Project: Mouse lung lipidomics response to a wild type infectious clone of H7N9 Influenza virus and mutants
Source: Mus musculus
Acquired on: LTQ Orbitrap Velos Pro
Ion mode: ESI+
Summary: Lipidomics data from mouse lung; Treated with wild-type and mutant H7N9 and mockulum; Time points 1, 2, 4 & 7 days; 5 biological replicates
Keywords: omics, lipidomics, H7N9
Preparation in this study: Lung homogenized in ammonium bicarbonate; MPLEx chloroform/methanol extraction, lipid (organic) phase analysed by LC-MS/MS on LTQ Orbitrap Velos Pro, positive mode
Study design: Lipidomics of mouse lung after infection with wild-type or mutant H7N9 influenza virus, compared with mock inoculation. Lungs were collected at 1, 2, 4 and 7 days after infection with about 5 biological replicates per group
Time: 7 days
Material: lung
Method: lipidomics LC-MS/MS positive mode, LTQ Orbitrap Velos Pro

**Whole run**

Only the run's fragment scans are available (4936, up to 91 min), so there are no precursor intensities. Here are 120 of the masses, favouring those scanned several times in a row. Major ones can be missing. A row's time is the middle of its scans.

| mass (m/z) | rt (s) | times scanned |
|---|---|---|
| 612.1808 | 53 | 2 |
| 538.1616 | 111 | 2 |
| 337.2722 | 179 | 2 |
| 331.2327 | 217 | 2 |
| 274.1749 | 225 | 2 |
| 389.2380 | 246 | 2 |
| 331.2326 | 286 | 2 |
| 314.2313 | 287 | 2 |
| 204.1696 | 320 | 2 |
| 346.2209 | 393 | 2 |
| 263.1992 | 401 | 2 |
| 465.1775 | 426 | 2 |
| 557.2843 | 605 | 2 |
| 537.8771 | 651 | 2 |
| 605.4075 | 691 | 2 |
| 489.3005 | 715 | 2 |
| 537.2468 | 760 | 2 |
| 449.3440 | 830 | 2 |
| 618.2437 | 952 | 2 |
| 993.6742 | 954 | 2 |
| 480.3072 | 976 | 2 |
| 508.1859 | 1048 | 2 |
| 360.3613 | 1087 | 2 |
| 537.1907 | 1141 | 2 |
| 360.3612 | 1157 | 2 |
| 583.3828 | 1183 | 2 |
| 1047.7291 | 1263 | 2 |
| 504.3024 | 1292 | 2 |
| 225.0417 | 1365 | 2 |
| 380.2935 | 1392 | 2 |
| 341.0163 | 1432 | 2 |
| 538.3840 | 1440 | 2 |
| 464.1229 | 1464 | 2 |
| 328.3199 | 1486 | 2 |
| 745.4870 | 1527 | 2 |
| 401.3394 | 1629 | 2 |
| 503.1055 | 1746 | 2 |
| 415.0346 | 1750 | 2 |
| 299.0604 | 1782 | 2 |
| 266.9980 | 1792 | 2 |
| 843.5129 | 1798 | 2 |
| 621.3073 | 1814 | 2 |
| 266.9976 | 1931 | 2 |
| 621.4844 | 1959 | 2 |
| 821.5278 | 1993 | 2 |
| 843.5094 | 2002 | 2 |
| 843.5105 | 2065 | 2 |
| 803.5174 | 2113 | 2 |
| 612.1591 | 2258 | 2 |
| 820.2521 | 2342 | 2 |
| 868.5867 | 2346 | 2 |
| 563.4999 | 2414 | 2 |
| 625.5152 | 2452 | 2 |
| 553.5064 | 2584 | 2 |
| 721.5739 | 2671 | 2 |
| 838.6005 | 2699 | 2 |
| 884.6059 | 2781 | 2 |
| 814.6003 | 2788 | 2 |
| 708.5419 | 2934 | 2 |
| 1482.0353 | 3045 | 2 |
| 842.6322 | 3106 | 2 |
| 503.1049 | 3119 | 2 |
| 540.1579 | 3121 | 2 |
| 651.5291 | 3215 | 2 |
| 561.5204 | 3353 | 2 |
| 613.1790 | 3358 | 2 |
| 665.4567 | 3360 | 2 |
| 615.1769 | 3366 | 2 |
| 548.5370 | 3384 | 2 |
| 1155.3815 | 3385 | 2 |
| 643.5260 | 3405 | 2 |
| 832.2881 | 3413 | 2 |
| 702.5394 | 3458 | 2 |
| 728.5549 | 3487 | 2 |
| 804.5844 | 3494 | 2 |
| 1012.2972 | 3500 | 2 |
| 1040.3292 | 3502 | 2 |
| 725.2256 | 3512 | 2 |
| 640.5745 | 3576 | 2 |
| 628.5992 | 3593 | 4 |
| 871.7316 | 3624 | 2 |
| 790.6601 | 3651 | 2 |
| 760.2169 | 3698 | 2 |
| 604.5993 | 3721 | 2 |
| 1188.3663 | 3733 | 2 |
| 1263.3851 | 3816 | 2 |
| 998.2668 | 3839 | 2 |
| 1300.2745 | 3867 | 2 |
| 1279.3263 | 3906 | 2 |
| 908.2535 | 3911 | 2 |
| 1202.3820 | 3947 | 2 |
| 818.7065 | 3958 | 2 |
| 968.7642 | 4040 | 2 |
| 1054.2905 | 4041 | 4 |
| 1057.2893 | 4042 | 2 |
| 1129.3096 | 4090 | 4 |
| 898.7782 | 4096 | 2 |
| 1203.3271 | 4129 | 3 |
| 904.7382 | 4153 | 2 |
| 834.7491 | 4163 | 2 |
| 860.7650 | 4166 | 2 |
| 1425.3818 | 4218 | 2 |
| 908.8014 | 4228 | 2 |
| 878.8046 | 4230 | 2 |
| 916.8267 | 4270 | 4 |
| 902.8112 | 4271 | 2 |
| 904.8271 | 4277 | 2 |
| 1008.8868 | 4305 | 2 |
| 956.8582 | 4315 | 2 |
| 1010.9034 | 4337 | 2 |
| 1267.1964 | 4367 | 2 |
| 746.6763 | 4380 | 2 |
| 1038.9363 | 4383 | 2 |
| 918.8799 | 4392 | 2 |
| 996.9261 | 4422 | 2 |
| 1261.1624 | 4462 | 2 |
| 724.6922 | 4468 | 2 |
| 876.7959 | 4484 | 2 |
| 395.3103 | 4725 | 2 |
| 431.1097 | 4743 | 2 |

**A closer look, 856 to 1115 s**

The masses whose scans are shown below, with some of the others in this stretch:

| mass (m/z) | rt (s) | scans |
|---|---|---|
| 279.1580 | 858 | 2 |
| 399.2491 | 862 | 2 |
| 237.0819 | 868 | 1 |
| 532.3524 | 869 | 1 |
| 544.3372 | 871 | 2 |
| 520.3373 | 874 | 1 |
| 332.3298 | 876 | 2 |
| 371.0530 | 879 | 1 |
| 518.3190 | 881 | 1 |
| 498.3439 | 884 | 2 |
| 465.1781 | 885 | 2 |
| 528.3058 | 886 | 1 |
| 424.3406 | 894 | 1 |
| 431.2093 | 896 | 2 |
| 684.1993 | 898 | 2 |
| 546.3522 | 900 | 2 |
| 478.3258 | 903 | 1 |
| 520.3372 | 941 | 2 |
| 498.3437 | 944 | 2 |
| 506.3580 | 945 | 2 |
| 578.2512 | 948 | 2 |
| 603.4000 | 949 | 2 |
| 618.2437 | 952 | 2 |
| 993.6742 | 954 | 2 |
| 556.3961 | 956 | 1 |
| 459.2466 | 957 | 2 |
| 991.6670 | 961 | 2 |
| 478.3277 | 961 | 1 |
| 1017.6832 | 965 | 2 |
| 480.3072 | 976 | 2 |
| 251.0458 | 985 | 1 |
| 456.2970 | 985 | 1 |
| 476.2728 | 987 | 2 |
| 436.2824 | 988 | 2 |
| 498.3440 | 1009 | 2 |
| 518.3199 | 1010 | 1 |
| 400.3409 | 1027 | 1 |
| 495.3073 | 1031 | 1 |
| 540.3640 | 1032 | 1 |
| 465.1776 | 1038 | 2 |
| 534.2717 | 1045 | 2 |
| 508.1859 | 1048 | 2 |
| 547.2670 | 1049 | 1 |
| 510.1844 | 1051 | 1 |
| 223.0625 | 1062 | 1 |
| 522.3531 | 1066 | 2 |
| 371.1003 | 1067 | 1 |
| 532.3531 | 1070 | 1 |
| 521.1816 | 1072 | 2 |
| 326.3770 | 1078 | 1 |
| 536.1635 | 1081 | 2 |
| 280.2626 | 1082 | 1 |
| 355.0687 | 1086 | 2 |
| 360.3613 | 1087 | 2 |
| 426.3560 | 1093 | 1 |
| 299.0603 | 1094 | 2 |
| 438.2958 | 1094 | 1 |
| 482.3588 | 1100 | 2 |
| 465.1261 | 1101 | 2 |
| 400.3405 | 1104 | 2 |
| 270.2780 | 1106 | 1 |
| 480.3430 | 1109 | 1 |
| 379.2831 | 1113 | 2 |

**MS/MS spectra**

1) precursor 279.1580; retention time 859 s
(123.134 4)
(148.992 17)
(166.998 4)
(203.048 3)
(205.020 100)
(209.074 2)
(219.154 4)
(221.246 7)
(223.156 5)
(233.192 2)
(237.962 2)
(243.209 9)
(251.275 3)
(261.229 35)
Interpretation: Ion formula C16H23O4+; adduct and structure open. A better scan would help confirm this. Much of the strong signal is not assigned to this ion.

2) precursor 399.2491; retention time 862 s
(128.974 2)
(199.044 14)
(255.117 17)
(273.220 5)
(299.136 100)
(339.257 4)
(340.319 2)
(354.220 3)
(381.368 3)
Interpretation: Ion formula C18H40O7P+; adduct and structure open. A better scan would help confirm this. Much of the strong signal is not assigned to this ion.

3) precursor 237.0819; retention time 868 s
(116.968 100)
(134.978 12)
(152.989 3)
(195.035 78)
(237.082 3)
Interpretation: Reads as inorganic or metal-containing ion.

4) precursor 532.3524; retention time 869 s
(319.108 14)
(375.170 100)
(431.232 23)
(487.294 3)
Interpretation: Formula candidates: C31H51NO4P+ 0.82. Top candidate: [M+H]+ of C31H50NO4P. If C31H51NO4P+: peaks explained: 431.232 C25H36O4P+, 375.170 C21H28O4P+, 319.108 C17H20O4P+. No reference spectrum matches.

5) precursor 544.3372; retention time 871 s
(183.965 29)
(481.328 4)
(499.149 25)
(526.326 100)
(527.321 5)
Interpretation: A weak lead: LPC 20:4, C28H50NO7P, [M+H]+. A better scan would help confirm this.
Annotated peaks:
  526.326 = C28H49NO6P+ (H2O lost)

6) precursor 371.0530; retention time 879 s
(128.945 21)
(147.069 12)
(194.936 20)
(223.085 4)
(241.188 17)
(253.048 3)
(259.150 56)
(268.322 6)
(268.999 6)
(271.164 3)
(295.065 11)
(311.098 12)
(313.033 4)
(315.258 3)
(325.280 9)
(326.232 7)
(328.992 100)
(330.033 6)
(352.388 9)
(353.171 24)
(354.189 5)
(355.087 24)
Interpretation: Reads as metal adduct ion. A better scan would help confirm this.

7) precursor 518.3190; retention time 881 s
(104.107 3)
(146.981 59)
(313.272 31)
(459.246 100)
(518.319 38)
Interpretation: Likely formula C24H50NO7P ([M+Na]+, ion C24H50NNaO7P+). Likely class: Glycerophospholipids.
Annotated peaks:
  146.981 = C2H5NaO4P+
  313.272 = C19H37O3+
  459.246 = C21H41NaO7P+ (C3H9N lost)
  518.319 = precursor

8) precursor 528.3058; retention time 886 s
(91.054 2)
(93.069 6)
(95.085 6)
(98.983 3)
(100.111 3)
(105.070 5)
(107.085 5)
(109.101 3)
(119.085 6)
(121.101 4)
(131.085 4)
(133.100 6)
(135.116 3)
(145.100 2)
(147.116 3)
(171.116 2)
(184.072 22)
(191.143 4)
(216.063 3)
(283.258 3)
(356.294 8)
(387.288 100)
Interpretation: Ion formula C27H47NO7P+; adduct and structure open. Likely class: Glycerophospholipids.
Annotated peaks:
  93.069 = C7H9+
  95.085 = C7H11+
  105.070 = C8H9+
  107.085 = C8H11+
  119.085 = C9H11+
  121.101 = C9H13+
  131.085 = C10H11+
  133.100 = C10H13+
  184.072 = C5H15NO4P+
  191.143 = C13H19O+
  356.294 = C24H38NO+ (C3H9O6P lost)
  387.288 = C25H39O3+ (C2H8NO4P lost)

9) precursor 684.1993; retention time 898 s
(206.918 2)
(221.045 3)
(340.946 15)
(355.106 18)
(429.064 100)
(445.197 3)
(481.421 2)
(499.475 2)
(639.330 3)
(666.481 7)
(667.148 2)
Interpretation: Reads as siloxane background ion. A better scan would help confirm this.

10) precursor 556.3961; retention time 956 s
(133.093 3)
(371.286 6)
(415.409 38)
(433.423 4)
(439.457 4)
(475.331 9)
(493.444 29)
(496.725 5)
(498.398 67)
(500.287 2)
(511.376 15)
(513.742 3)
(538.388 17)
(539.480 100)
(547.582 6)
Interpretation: Mass differences fit H2O to 538.388, CH3NO to 511.376. No confident formula. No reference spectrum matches.

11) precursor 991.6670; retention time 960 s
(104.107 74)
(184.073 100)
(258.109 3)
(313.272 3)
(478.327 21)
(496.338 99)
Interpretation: Ion formula C48H101N2O14P2+; adduct and structure open. Likely class: Glycerophospholipids.
Annotated peaks:
  104.107 = C5H14NO+
  184.073 = C5H15NO4P+
  478.327 = C24H49NO6P+

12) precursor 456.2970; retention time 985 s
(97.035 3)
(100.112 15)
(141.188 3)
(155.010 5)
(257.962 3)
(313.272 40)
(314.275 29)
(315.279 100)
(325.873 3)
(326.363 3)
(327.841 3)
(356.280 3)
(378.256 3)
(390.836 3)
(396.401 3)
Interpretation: Mass differences fit C2H8NO4P to 315.279. Fragments with one fitting formula: 100.112 C6H14N+. No confident formula. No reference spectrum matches.

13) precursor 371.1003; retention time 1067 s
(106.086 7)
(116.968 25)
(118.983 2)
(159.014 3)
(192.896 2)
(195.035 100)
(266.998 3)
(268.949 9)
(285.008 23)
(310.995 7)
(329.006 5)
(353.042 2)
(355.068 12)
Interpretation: Reads as siloxane background ion. A better scan would help confirm this.

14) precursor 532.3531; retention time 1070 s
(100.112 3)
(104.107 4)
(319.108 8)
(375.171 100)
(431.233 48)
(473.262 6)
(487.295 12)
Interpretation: Mass differences fit C2H7N to 487.295. Formula candidates: C31H51NO4P+ 0.10. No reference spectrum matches.

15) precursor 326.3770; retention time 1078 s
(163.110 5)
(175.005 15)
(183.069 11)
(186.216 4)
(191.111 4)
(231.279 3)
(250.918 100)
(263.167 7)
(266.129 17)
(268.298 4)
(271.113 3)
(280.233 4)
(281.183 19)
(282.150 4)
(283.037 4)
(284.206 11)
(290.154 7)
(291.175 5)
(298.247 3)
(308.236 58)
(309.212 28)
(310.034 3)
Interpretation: Tentative composition C22H48N+.

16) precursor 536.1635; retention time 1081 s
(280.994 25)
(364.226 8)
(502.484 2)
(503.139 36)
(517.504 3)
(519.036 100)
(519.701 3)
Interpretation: Reads as siloxane background ion. A better scan would help confirm this.

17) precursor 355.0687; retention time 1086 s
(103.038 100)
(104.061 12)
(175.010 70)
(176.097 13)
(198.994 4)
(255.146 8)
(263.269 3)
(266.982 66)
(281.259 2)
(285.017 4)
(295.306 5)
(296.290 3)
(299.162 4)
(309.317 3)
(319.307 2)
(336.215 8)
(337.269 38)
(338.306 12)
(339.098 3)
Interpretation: Reads as siloxane background ion. A better scan would help confirm this.

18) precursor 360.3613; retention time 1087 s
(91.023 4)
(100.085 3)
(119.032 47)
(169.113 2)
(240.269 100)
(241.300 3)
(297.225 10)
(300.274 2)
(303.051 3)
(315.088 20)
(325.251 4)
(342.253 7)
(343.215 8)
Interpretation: Ion formula C25H46N+; adduct and structure open. A better scan would help confirm this.

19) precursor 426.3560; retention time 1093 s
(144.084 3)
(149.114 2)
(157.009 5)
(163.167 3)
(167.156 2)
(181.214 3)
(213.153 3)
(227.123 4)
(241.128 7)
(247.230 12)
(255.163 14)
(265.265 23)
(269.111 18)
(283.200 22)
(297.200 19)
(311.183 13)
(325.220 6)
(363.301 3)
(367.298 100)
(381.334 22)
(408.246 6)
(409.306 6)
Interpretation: Tentative composition C25H48NO4+. A better scan would help confirm this. Much of the strong signal is not assigned to this ion.

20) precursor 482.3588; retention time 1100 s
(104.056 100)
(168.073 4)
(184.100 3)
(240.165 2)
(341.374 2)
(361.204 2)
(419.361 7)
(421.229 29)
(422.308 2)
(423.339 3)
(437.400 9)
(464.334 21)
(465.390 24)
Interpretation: Ion formula C24H53NO6P+; adduct and structure open. A better scan would help confirm this. Much of the strong signal is not assigned to this ion.

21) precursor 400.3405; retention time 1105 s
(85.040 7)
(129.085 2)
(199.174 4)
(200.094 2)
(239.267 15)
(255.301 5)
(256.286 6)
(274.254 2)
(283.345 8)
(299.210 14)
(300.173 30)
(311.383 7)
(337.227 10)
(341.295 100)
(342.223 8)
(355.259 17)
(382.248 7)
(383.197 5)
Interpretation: Tentative composition C23H46NO4+.

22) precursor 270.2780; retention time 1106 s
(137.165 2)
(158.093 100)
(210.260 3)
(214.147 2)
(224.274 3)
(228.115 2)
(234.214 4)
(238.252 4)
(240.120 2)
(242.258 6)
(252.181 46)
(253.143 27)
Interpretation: Tentative composition C17H36NO+. Much of the strong signal is not assigned to this ion.

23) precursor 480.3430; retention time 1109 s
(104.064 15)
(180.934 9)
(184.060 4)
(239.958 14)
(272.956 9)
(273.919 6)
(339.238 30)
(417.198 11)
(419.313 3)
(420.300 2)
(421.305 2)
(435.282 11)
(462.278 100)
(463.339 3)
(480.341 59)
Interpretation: Tentative composition C24H51NO6P+. A better scan would help confirm this. Much of the strong signal is not assigned to this ion.

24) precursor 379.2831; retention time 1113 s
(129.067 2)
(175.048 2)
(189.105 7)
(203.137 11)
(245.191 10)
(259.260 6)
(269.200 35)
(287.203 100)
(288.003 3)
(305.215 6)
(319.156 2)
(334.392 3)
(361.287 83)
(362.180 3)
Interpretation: Ion formula C23H39O4+; adduct and structure open. A better scan would help confirm this. Much of the strong signal is not assigned to this ion.

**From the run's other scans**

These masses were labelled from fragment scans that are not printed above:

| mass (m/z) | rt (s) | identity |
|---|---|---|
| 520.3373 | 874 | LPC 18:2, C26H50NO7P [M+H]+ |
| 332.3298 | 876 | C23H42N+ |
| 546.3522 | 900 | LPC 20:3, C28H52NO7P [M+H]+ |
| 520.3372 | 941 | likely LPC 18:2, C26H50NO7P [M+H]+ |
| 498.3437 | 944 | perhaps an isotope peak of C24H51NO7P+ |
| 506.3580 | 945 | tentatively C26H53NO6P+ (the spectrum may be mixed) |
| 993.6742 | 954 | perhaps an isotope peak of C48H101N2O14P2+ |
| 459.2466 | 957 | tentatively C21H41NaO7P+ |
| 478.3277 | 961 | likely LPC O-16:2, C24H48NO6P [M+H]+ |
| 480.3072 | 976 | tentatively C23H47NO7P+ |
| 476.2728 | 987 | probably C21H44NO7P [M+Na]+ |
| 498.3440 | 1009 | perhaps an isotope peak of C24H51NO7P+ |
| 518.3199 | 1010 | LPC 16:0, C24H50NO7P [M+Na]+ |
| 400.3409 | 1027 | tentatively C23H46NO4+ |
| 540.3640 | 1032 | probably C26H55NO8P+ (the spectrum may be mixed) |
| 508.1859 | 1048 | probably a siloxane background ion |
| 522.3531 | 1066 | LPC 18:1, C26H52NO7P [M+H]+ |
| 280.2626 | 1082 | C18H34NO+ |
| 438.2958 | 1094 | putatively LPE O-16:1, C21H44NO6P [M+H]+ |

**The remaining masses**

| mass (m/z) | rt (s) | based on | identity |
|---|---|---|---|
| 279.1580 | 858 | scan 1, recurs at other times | probably C16H23O4+ (the spectrum may be mixed) (perhaps background, or a peak's tail) |
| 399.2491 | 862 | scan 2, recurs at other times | probably C18H40O7P+ (the spectrum may be mixed) (perhaps background, or a peak's tail) |
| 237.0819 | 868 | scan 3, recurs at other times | probably an inorganic or metal-containing ion (perhaps background, or a peak's tail) |
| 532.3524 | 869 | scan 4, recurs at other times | unknown (perhaps background, or a peak's tail) |
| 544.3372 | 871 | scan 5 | tentatively LPC 20:4, C28H50NO7P [M+H]+ |
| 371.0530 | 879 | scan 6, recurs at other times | probably a metal adduct ion (perhaps background, or a peak's tail) |
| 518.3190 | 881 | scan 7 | probably C24H50NO7P [M+Na]+ |
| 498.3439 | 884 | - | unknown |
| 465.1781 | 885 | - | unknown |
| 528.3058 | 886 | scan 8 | C27H47NO7P+ |
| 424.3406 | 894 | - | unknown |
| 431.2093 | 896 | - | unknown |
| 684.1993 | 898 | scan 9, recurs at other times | probably a siloxane background ion (perhaps background, or a peak's tail) |
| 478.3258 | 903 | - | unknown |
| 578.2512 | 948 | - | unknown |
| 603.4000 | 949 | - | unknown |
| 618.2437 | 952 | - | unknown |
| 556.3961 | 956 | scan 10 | unknown |
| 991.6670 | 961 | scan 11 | C48H101N2O14P2+ |
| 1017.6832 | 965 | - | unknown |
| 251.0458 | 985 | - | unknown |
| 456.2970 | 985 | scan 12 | unknown |
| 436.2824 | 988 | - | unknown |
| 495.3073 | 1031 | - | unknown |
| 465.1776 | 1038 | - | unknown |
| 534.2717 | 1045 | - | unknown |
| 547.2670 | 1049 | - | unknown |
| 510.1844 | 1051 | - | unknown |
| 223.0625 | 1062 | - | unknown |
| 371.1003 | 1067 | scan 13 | probably a siloxane background ion |
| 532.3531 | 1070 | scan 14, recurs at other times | unknown (perhaps background, or a peak's tail) |
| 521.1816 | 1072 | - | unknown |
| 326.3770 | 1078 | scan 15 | tentatively C22H48N+ |
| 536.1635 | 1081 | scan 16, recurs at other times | probably a siloxane background ion (perhaps background, or a peak's tail) |
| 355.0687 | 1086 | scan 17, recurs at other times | probably a siloxane background ion (perhaps background, or a peak's tail) |
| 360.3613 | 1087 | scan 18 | probably C25H46N+ |
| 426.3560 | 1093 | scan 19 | tentatively C25H48NO4+ (the spectrum may be mixed) |
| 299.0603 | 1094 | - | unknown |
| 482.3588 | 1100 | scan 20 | probably C24H53NO6P+ (the spectrum may be mixed) |
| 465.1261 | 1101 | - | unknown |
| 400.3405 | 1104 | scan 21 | tentatively C23H46NO4+ |
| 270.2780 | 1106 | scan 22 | tentatively C17H36NO+ (the spectrum may be mixed) |
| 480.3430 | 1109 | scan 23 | tentatively C24H51NO6P+ (the spectrum may be mixed) |
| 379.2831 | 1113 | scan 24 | probably C23H39O4+ (the spectrum may be mixed) |